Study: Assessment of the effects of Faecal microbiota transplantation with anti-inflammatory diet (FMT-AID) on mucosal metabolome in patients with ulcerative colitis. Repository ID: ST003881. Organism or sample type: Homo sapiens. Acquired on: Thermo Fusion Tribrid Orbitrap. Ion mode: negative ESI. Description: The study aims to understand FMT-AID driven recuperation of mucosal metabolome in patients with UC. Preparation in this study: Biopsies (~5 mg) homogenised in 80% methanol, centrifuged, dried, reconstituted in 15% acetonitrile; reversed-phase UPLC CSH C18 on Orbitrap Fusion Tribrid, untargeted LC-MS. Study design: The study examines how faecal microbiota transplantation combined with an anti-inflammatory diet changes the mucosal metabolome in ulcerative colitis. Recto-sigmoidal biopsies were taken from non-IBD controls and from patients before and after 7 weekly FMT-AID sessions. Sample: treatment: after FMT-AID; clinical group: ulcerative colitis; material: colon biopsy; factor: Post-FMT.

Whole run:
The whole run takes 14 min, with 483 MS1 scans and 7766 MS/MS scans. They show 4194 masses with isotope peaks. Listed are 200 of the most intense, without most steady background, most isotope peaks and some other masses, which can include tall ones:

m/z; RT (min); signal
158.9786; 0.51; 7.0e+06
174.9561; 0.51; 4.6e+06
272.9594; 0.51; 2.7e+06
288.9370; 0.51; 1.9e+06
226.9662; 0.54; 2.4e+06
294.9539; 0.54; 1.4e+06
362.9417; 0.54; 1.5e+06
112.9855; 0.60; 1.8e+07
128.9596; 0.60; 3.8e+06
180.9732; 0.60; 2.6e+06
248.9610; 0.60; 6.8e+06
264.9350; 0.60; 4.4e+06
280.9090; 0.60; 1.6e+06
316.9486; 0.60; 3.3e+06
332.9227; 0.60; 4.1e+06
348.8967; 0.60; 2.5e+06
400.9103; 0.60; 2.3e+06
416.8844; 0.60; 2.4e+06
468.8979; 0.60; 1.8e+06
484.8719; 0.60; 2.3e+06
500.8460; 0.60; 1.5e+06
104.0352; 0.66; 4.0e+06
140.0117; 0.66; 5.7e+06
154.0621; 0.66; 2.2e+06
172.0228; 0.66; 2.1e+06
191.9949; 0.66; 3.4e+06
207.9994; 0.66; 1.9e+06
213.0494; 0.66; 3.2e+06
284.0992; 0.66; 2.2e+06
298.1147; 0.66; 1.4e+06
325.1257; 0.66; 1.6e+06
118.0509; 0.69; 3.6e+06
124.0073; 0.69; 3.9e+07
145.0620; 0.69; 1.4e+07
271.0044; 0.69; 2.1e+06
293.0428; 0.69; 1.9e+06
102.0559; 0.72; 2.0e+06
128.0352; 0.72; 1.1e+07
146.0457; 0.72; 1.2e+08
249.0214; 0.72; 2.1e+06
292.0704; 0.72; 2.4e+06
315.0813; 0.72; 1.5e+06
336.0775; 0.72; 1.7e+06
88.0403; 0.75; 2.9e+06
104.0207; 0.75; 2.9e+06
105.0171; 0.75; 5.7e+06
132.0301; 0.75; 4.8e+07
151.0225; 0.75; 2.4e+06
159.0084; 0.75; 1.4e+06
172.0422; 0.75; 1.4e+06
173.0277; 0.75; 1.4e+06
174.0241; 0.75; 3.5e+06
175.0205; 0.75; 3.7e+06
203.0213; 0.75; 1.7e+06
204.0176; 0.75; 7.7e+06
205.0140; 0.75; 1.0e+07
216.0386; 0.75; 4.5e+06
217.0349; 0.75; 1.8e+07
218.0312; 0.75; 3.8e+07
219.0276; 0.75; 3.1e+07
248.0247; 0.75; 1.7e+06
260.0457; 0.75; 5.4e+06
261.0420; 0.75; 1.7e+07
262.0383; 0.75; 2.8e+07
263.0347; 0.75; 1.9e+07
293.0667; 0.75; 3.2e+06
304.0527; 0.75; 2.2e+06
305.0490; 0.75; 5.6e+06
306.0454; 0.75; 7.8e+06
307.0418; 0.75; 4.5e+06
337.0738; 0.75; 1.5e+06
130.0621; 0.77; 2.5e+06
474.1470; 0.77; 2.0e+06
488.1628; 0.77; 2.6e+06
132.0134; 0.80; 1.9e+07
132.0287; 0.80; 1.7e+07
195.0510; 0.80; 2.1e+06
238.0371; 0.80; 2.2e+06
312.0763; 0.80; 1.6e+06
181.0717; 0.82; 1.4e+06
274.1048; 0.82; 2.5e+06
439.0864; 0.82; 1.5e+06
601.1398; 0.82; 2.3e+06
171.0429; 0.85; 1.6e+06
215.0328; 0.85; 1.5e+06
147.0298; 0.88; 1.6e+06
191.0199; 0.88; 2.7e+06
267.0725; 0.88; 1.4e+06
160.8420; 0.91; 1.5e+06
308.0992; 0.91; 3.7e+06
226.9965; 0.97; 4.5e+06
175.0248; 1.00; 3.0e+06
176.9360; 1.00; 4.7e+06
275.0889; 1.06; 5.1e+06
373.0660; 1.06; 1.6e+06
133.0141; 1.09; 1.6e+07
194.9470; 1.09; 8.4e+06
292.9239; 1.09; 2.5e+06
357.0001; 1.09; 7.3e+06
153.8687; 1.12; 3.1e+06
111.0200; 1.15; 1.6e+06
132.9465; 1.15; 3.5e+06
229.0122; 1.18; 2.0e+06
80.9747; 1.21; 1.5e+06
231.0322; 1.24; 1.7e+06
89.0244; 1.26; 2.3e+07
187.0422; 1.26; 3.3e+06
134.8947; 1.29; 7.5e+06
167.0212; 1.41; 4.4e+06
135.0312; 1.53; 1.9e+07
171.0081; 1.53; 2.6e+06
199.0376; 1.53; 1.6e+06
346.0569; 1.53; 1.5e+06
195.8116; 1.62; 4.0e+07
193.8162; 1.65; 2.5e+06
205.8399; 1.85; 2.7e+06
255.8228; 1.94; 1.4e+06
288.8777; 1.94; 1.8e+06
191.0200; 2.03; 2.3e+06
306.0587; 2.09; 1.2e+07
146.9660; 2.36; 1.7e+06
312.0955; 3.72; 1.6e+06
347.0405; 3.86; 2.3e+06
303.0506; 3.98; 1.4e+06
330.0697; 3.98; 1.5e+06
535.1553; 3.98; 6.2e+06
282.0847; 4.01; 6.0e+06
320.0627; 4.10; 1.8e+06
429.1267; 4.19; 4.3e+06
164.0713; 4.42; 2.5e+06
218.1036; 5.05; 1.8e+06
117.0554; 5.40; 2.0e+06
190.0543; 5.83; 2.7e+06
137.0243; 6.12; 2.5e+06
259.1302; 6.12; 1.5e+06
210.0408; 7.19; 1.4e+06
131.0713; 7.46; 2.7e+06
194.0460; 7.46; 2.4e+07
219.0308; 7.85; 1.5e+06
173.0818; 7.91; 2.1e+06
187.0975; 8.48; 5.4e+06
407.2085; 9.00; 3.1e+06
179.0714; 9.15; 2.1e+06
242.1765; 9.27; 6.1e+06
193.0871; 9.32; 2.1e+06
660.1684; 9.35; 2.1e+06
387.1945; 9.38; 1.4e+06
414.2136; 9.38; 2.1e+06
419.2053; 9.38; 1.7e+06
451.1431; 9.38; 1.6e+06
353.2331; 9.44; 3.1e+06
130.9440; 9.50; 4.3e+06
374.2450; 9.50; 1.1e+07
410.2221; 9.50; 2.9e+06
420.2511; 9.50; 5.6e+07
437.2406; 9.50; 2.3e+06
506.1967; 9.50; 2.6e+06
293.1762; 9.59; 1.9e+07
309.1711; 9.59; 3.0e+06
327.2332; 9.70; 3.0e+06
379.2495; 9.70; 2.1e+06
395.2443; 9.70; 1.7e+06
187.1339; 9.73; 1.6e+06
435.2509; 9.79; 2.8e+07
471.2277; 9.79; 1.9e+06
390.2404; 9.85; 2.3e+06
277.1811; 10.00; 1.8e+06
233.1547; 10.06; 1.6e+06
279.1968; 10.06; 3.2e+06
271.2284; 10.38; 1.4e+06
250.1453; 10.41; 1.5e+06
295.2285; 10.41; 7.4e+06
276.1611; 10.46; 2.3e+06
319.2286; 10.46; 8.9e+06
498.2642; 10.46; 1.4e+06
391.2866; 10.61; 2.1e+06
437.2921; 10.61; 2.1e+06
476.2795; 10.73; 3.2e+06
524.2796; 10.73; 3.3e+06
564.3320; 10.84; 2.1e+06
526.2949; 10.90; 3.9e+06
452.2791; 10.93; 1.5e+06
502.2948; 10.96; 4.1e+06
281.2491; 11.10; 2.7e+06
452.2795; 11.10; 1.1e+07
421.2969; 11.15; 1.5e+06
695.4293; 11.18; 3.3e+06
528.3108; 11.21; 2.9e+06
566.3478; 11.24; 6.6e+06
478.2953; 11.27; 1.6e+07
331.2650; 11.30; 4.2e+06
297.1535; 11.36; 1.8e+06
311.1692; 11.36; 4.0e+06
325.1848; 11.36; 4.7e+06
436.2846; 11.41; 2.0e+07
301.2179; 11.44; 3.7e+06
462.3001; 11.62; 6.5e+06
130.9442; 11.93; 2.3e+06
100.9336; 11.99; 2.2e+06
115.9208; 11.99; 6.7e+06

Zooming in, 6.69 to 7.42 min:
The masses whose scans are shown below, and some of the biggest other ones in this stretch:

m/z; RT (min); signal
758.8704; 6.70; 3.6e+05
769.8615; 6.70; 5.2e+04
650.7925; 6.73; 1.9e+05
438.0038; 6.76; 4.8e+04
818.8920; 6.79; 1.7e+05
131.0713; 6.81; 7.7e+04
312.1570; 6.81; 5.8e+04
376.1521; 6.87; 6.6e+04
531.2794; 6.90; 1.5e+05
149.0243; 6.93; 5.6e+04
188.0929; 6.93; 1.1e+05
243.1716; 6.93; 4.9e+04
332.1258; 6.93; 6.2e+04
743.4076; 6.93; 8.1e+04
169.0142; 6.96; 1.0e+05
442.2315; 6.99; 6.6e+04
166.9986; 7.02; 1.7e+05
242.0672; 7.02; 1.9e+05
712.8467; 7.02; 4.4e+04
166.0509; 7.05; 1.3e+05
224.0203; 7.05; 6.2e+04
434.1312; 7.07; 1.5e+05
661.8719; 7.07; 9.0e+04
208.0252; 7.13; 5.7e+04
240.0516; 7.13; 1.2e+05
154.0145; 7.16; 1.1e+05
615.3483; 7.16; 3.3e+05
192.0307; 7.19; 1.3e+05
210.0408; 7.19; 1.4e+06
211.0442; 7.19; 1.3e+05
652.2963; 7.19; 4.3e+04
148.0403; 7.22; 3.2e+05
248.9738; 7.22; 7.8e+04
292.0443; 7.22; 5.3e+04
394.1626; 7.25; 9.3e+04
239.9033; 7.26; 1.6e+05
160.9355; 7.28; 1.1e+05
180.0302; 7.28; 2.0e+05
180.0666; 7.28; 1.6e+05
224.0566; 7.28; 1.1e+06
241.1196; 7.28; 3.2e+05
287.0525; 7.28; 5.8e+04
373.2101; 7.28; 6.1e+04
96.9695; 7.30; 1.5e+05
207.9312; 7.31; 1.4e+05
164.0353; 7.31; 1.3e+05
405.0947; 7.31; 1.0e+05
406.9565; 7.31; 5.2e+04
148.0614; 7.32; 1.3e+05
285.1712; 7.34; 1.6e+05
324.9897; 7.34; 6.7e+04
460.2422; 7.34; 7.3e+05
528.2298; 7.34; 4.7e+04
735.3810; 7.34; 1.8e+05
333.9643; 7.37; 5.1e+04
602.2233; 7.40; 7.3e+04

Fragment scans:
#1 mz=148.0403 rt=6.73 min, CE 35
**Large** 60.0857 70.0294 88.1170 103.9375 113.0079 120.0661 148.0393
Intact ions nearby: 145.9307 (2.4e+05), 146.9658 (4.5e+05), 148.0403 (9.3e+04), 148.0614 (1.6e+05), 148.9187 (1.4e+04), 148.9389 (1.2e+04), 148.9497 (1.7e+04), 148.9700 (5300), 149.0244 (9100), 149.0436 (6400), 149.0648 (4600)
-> Ion formula probably C8H6NO2-. Some main peaks are unassigned, so the spectrum may be mixed. The spectrum may be mixed.

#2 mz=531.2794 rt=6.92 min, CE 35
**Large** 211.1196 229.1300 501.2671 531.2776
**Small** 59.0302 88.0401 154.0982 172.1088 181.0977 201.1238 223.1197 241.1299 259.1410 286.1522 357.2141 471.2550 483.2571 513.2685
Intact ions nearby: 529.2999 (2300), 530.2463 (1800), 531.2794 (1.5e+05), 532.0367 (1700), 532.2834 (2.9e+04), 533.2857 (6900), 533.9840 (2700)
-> Ion formula C22H39N6O9-; adduct and structure open. Estimated probability 0.99.
Fragment ions: 88.0401 C3H6NO2-; 154.0982 C7H12N3O-; 172.1088 C7H14N3O2-; 181.0977 C9H13N2O2-; 201.1238 C9H17N2O3-; 211.1196 C9H15N4O2-; 223.1197 C10H15N4O2-; 229.1300 C9H17N4O3-; 241.1299 C10H17N4O3-; 259.1410 C10H19N4O4-; 357.2141 C16H29N4O5-; 471.2550 C20H35N6O7- (C2H4O2 lost); 483.2571 C21H35N6O7- (CH4O2 lost); 501.2671 C21H37N6O8- (CH2O lost); 531.2776 C22H39N6O9- precursor

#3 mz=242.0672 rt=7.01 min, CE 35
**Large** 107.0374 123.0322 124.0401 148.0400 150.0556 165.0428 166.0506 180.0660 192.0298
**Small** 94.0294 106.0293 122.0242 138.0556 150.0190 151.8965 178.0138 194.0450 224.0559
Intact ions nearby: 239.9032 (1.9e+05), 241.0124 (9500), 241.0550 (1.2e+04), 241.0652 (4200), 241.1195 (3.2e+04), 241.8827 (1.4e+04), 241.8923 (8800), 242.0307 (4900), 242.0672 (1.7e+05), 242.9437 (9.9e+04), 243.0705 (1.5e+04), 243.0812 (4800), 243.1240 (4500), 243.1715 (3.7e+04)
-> C10H12NO6-; most likely C10H13NO6 as [M-H]-. No structure assigned. Estimated probability 0.71.
Fragment ions: 94.0294 C5H4NO-; 106.0293 C6H4NO-; 107.0374 C6H5NO-•; 122.0242 C6H4NO2-; 123.0322 C6H5NO2-•; 124.0401 C6H6NO2-; 138.0556 C7H8NO2-; 148.0400 C8H6NO2- (C2H6O4 lost); 150.0190 C7H4NO3- (C3H8O3 lost); 150.0556 C8H8NO2- (C2H4O4 lost); 165.0428 C8H7NO3-•; 166.0506 C8H8NO3- (C2H4O3 lost); 180.0660 C9H10NO3- (CH2O3 lost); 192.0298 C9H6NO4-; 194.0450 C9H8NO4- (CH4O2 lost); 224.0559 C10H10NO5- (H2O lost)

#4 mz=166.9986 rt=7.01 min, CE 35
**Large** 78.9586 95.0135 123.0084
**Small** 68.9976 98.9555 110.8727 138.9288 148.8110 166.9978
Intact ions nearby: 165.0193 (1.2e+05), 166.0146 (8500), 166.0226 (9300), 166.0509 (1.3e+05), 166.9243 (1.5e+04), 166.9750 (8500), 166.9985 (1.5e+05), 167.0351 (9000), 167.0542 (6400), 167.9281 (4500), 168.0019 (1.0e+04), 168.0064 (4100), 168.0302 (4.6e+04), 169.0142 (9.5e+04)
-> C7H3O5-; most likely C7H4O5 as [M-H]-. No structure assigned. Estimated probability 0.96.
Structure candidates for C7H4O5 [M-H]-, most likely first: 6-hydroxy-3,4-dioxocyclohexa-1,5-diene-1-carboxylic acid, O=C(O)C1=CC(=O)C(=O)C=C1O (0.37); 6-formyl-4-oxopyran-2-carboxylic acid, O=Cc1cc(=O)cc(C(=O)O)o1 (0.10); 2-oxo-3-(5-oxofuran-2-ylidene)propanoic acid, O=C1C=CC(=CC(=O)C(=O)O)O1 (0.07); 3-(2,5-dioxofuran-3-yl)prop-2-enoic acid, O=C(O)C=CC1=CC(=O)OC1=O (0.04); none of these (0.42)
Fragment ions: 68.9976 C3HO2- (C4H2O3 lost); 95.0135 C5H3O2- (C2O3 lost); 166.9978 C7H3O5- precursor

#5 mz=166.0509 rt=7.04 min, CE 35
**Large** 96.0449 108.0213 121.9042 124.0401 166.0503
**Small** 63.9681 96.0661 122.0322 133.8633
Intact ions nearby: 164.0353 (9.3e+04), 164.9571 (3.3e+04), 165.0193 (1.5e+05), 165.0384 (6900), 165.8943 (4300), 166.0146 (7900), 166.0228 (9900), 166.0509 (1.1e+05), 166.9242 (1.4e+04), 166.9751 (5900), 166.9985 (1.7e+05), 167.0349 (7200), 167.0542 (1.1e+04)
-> Comes out with scan 3, whose fragments include this mass, so it may be a piece broken off in the ion source. Going by this scan only: Ion formula probably C8H8NO3-. Estimated probability 0.68.
Structure candidates for C8H9NO3 [M-H]-, most likely first: N-(2,5-Dihydroxyphenyl)acetamide, CC(=O)Nc1cc(O)ccc1O (0.11); 3-Hydroxyacetaminophen, CC(=O)Nc1ccc(O)c(O)c1 (0.05); none of these (0.84)
Fragment ions: 96.0449 C5H6NO- (C3H2O2 lost); 108.0213 C6H4O2-•; 124.0401 C6H6NO2- (C2H2O lost); 166.0503 C8H8NO3- precursor

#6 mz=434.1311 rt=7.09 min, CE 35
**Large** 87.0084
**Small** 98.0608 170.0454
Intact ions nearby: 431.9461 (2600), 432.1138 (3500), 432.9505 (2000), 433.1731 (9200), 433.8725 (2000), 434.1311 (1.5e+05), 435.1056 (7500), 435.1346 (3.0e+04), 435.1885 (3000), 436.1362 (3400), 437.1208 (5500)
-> Ion formula probably C17H24NO12-. Estimated probability 0.72.
Structure candidates for C17H25NO12 [M-H]-, most likely first: CC(=O)NC1C(O)CC(O)(C(=O)O)OC1C(OC(C)=O)C(COC(C)=O)OC(C)=O (0.33); none of these (0.67)
Fragment ions: 87.0084 C3H3O3-; 98.0608 C5H8NO-; 170.0454 C7H8NO4-

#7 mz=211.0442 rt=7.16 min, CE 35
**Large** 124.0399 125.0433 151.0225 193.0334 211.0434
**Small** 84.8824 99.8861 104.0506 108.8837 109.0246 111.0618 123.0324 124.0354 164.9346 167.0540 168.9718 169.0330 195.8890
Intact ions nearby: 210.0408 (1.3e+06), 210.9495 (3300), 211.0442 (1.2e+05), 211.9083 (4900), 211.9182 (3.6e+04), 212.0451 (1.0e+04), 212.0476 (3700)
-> Ion formula C9H8NO5-; adduct and structure open. What was isolated is the M+1 isotope of that ion.

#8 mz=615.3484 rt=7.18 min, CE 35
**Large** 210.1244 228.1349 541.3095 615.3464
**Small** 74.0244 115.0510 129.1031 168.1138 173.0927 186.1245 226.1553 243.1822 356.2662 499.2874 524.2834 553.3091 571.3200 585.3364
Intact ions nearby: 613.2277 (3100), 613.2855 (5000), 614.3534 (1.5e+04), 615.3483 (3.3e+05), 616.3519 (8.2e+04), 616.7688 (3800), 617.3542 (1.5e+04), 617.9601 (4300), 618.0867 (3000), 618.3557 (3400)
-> Ion formula C26H47N8O9-; adduct and structure open. Estimated probability 0.98. Class: Carboxylic acids and derivatives.
Fragment ions: 74.0244 C2H4NO2-; 115.0510 C4H7N2O2-; 129.1031 C6H13N2O-; 168.1138 C8H14N3O-; 173.0927 C7H13N2O3-; 186.1245 C8H16N3O2-; 210.1244 C10H16N3O2-; 226.1553 C11H20N3O2-; 228.1349 C10H18N3O3-; 243.1822 C11H23N4O2-; 356.2662 C17H34N5O3-; 499.2874 C22H39N6O7-; 541.3095 C23H41N8O7- (C3H6O2 lost); 553.3091 C24H41N8O7- (C2H6O2 lost); 571.3200 C24H43N8O8- (C2H4O lost); 585.3364 C25H45N8O8- (CH2O lost); 615.3464 C26H47N8O9- precursor

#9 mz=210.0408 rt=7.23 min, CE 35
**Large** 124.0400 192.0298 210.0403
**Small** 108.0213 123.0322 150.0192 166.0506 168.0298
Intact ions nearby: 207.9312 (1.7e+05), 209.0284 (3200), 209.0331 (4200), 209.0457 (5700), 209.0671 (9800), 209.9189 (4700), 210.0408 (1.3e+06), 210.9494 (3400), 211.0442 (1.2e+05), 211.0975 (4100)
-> Ion formula C9H8NO5-; adduct and structure open. Estimated probability 1.00. Class: Benzene and substituted derivatives.
Fragment ions: 124.0400 C6H6NO2- (C3H2O3 lost); 150.0192 C7H4NO3- (C2H4O2 lost); 166.0506 C8H8NO3- (CO2 lost); 168.0298 C7H6NO4- (C2H2O lost); 192.0298 C9H6NO4- (H2O lost); 210.0403 C9H8NO5- precursor

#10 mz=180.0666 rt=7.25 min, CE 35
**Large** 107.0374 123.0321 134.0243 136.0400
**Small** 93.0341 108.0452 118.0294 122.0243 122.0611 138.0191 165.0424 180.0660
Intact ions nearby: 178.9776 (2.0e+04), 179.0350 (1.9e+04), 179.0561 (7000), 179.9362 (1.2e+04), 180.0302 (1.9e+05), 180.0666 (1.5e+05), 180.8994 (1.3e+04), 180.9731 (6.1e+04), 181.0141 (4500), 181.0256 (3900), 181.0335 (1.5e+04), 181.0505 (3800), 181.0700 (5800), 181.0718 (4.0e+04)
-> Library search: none. No confident formula. The spectrum may be mixed.

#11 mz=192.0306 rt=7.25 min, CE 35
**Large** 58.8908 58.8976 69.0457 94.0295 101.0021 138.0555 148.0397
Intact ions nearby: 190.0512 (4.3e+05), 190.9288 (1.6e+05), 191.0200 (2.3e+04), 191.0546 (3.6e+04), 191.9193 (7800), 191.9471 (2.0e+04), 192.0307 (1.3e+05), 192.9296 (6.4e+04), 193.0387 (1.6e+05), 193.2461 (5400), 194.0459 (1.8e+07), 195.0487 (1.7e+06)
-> C9H6NO4-; most likely C9H7NO4 as [M-H]-. No structure assigned. Some main peaks are unassigned, so the spectrum may be mixed.

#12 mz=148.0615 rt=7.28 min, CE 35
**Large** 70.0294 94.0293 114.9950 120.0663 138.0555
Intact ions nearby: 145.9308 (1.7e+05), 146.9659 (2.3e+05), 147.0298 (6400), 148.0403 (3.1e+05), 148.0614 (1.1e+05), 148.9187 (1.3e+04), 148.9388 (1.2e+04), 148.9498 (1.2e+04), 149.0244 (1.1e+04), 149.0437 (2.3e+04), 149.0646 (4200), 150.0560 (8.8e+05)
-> Ion formula probably C5H10NO4-. Estimated probability 0.89. The spectrum may be mixed.
Fragment ions: 70.0294 C3H4NO- (C2H6O3 lost); 94.0293 C5H4NO- (3 H2O lost); 120.0663 C4H10NO3- (CO lost)

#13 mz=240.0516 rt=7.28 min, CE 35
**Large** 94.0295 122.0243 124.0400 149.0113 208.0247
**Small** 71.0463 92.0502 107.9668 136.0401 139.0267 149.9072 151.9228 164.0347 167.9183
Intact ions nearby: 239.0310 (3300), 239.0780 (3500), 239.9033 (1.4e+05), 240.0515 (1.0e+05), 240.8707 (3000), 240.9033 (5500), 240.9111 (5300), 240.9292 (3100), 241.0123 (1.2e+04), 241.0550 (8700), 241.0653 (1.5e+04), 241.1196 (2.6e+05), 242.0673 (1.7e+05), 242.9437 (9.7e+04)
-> Ion formula C10H10NO6-; adduct and structure open. Estimated probability 0.99.
Fragment ions: 92.0502 C6H6N-; 94.0295 C5H4NO-; 122.0243 C6H4NO2-; 124.0400 C6H6NO2-; 136.0401 C7H6NO2-; 164.0347 C8H6NO3- (C2H4O3 lost); 208.0247 C9H6NO5- (CH4O lost)

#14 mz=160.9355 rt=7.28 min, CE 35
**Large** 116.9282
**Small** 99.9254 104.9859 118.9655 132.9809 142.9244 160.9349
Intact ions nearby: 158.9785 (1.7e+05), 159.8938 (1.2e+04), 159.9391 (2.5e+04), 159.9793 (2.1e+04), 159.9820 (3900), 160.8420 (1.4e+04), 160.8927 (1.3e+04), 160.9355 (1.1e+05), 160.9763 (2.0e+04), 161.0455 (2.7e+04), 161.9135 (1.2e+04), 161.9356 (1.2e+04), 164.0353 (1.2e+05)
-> Reads as inorganic or metal-containing ion. Estimated probability 0.80.

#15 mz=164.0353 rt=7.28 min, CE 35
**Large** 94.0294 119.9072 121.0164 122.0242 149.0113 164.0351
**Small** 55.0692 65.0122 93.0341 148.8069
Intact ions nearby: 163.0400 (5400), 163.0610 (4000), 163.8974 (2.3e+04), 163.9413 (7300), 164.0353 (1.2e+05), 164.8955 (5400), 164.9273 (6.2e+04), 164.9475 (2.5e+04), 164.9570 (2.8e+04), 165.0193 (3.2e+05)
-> Ion formula C8H6NO3-; adduct and structure open. This ion alone may not settle the call. Estimated probability 0.91.
Fragment ions: 93.0341 C6H5O- (C2HNO2 lost); 94.0294 C5H4NO- (C3H2O2 lost); 122.0242 C6H4NO2- (C2H2O lost); 164.0351 C8H6NO3- precursor

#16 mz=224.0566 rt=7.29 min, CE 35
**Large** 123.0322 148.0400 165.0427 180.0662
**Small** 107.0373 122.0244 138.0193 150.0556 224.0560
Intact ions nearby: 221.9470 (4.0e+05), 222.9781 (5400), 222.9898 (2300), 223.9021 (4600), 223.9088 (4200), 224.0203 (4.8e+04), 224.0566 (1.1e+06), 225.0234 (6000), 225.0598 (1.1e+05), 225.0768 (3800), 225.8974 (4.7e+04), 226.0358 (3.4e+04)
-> Ion formula C10H10NO5-; adduct and structure open. Estimated probability 1.00. Class: Benzene and substituted derivatives.
Fragment ions: 122.0244 C6H4NO2-; 123.0322 C6H5NO2-•; 138.0193 C6H4NO3- (C4H6O2 lost); 148.0400 C8H6NO2- (C2H4O3 lost); 150.0556 C8H8NO2- (C2H2O3 lost); 165.0427 C8H7NO3-•; 180.0662 C9H10NO3- (CO2 lost); 224.0560 C10H10NO5- precursor

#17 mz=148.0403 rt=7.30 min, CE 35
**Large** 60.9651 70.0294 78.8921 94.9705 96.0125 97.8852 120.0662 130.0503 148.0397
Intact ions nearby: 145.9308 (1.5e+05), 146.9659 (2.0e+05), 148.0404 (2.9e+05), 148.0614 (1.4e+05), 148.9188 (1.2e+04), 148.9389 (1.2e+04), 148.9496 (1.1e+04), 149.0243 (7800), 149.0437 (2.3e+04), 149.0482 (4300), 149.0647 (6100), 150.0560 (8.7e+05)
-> Elutes with scan 16, which has this ion among its fragments, so it may be a piece broken off in the ion source. Without that clue: Ion formula probably C8H6NO2-. Some main peaks are unassigned, so the spectrum may be mixed.

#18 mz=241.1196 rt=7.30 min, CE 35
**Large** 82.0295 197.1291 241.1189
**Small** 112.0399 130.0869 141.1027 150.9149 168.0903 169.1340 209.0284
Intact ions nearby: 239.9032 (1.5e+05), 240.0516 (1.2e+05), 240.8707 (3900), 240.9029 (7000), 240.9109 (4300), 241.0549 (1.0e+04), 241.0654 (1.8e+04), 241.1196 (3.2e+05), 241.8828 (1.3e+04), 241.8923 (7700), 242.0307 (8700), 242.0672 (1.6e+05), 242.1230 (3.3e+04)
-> Ion formula C11H17N2O4-; adduct and structure open. Estimated probability 1.00.
Fragment ions: 82.0295 C4H4NO-; 112.0399 C5H6NO2-; 130.0869 C6H12NO2-; 141.1027 C7H13N2O-; 169.1340 C9H17N2O- (C2O3 lost); 197.1291 C10H17N2O2- (CO2 lost); 241.1189 C11H17N2O4- precursor

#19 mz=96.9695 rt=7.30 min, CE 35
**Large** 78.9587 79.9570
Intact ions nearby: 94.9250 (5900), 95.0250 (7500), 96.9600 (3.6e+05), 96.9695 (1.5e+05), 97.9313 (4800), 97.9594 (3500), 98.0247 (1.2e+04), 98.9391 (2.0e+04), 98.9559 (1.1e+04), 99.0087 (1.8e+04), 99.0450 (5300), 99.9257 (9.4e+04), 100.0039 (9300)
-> Reads as inorganic or metal-containing ion. Estimated probability 0.65. The spectrum may be mixed.

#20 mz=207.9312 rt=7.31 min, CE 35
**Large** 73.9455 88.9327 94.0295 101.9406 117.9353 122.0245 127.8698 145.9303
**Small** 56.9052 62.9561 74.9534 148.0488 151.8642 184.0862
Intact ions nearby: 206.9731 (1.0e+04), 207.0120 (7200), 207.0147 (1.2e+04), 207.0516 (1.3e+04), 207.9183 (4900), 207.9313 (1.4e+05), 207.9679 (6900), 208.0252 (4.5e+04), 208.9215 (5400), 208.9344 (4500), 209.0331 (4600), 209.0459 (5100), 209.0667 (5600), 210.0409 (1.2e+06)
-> Reads as inorganic or metal-containing ion. Estimated probability 0.80.

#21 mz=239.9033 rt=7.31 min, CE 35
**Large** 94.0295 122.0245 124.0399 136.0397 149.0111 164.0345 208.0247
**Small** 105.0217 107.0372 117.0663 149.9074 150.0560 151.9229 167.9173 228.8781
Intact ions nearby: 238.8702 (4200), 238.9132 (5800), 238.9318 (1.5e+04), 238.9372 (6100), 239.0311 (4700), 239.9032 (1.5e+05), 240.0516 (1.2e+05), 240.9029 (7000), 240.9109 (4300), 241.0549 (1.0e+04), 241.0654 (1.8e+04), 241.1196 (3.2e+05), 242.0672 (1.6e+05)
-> Reads as inorganic or metal-containing ion. This scan alone may not settle the call. Estimated probability 0.78.

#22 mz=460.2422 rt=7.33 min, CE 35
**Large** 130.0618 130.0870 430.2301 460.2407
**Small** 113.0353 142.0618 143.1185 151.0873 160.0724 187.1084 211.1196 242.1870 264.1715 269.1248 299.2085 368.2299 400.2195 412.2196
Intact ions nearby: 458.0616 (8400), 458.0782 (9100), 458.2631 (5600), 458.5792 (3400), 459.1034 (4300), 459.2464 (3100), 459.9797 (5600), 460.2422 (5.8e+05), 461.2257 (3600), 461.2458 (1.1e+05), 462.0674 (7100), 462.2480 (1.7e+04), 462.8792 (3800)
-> Ion formula C19H34N5O8-; adduct and structure open. Estimated probability 0.99.
Fragment ions: 113.0353 C4H5N2O2-; 130.0618 C4H8N3O2-; 130.0870 C6H12NO2-; 142.0618 C5H8N3O2-; 143.1185 C7H15N2O-; 151.0873 C8H11N2O-; 160.0724 C5H10N3O3-; 187.1084 C8H15N2O3-; 211.1196 C9H15N4O2-; 242.1870 C12H24N3O2-; 264.1715 C14H22N3O2-; 269.1248 C11H17N4O4-; 299.2085 C14H27N4O3-; 368.2299 C17H30N5O4- (C2H4O4 lost); 400.2195 C17H30N5O6- (C2H4O2 lost); 412.2196 C18H30N5O6- (CH4O2 lost); 430.2301 C18H32N5O7- (CH2O lost); 460.2407 C19H34N5O8- precursor

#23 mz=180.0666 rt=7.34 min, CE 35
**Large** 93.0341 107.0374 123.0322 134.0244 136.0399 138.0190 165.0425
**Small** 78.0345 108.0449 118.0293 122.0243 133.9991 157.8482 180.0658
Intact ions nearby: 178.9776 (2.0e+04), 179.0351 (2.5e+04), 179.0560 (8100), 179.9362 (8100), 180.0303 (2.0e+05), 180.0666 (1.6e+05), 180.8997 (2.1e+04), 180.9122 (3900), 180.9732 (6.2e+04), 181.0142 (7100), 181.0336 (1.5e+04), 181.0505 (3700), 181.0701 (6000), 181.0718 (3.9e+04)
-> Appears at about the same time as scan 16, whose fragments include this mass, so it may be a piece formed before the scan. From this scan alone: C9H10NO3-; most likely C9H11NO3 as [M-H]-. No structure assigned. Estimated probability 0.87. The spectrum may be mixed.
Fragment ions: 78.0345 C5H4N-; 93.0341 C6H5O- (C3H5NO2 lost); 107.0374 C6H5NO-•; 108.0449 C6H6NO- (C3H4O2 lost); 118.0293 C7H4NO- (C2H6O2 lost); 122.0243 C6H4NO2- (C3H6O lost); 123.0322 C6H5NO2-•; 134.0244 C7H4NO2- (C2H6O lost); 136.0399 C7H6NO2- (C2H4O lost); 138.0190 C6H4NO3- (C3H6 lost); 165.0425 C8H7NO3-•; 180.0658 C9H10NO3- precursor

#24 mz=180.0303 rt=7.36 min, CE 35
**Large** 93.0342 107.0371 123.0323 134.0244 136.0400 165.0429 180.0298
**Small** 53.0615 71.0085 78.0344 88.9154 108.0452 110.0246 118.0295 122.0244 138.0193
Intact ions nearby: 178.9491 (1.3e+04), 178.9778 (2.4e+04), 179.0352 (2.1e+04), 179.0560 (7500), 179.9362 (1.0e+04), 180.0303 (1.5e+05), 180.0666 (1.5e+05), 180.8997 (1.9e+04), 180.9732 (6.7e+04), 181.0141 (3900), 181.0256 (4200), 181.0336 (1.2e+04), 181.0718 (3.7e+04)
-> Ion formula C8H6NO4-; adduct and structure open. Estimated probability 1.00.
Fragment ions: 78.0344 C5H4N-; 93.0342 C6H5O- (C2HNO3 lost); 107.0371 C6H5NO-•; 108.0452 C6H6NO- (C2O3 lost); 110.0246 C5H4NO2- (C3H2O2 lost); 118.0295 C7H4NO- (CH2O3 lost); 122.0244 C6H4NO2- (C2H2O2 lost); 123.0323 C6H5NO2-•; 134.0244 C7H4NO2- (CH2O2 lost); 136.0400 C7H6NO2- (CO2 lost); 138.0193 C6H4NO3- (C2H2O lost); 180.0298 C8H6NO4- precursor

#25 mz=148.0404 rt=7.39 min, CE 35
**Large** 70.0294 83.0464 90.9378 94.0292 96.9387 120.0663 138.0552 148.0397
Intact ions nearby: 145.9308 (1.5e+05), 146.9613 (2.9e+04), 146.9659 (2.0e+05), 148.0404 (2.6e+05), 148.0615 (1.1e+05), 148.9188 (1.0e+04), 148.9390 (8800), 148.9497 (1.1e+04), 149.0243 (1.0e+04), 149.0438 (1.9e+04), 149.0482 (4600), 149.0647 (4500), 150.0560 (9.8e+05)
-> Comes out with scan 16, whose fragments include this mass, so it may be a piece formed before the scan. From this scan alone: Ion formula probably C8H6NO2-. Some main peaks are unassigned, so the spectrum may be mixed.

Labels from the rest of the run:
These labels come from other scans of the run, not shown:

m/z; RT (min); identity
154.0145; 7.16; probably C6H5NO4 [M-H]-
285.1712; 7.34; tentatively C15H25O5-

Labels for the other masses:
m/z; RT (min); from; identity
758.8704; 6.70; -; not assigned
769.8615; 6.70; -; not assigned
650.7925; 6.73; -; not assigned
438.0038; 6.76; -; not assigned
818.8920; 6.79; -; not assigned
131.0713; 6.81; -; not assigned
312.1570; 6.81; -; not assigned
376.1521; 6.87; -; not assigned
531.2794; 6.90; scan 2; C22H39N6O9-
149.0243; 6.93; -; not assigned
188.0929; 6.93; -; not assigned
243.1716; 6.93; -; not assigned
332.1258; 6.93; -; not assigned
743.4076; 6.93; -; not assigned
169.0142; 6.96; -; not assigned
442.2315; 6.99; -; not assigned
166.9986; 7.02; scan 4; probably C7H4O5 [M-H]-
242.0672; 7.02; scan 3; probably C10H13NO6 [M-H]-
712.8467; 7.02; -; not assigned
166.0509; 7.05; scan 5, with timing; C8H8NO3-, probably an in-source fragment of the molecule that gives 242.0672 (C10H13NO6)
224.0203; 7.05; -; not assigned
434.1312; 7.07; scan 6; tentatively C17H24NO12-
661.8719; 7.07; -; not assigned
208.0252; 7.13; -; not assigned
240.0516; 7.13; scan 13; C10H10NO6-
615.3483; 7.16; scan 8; C26H47N8O9-
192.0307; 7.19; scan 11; probably C9H7NO4 [M-H]- (the spectrum may be mixed)
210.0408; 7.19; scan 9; C9H8NO5-
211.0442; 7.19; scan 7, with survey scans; probably an isotope peak of 210.0408
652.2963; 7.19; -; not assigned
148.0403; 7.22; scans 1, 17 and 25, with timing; C8H6NO2-, probably an in-source fragment of the molecule that gives 224.0566 (C10H10NO5-)
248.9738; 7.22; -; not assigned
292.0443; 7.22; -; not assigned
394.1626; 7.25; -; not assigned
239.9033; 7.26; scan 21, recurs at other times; probably an inorganic or metal-containing ion (perhaps background, or a peak's tail)
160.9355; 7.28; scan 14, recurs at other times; probably an inorganic or metal-containing ion (perhaps background, or a peak's tail)
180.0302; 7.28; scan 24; C8H6NO4-
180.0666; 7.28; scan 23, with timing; C9H10NO3-, probably an in-source fragment of the molecule that gives 224.0566 (C10H10NO5-)
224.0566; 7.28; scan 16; C10H10NO5-
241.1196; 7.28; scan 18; C11H17N2O4-
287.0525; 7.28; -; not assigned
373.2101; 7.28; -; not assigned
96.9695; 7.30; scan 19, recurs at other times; probably an inorganic or metal-containing ion (perhaps background, or a peak's tail)
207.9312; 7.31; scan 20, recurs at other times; probably an inorganic or metal-containing ion (perhaps background, or a peak's tail)
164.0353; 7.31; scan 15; probably C8H6NO3-
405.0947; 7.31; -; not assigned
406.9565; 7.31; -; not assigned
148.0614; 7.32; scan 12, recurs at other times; tentatively C5H10NO4- (the spectrum may be mixed) (perhaps background, or a peak's tail)
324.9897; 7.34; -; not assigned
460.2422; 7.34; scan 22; C19H34N5O8-
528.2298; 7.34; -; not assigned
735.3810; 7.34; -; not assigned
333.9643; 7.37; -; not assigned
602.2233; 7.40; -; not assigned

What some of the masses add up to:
- At 7.02 min, 2 masses probably come from one molecule, C10H13NO6: 242.0672 [M-H]- and 166.0509 fragment.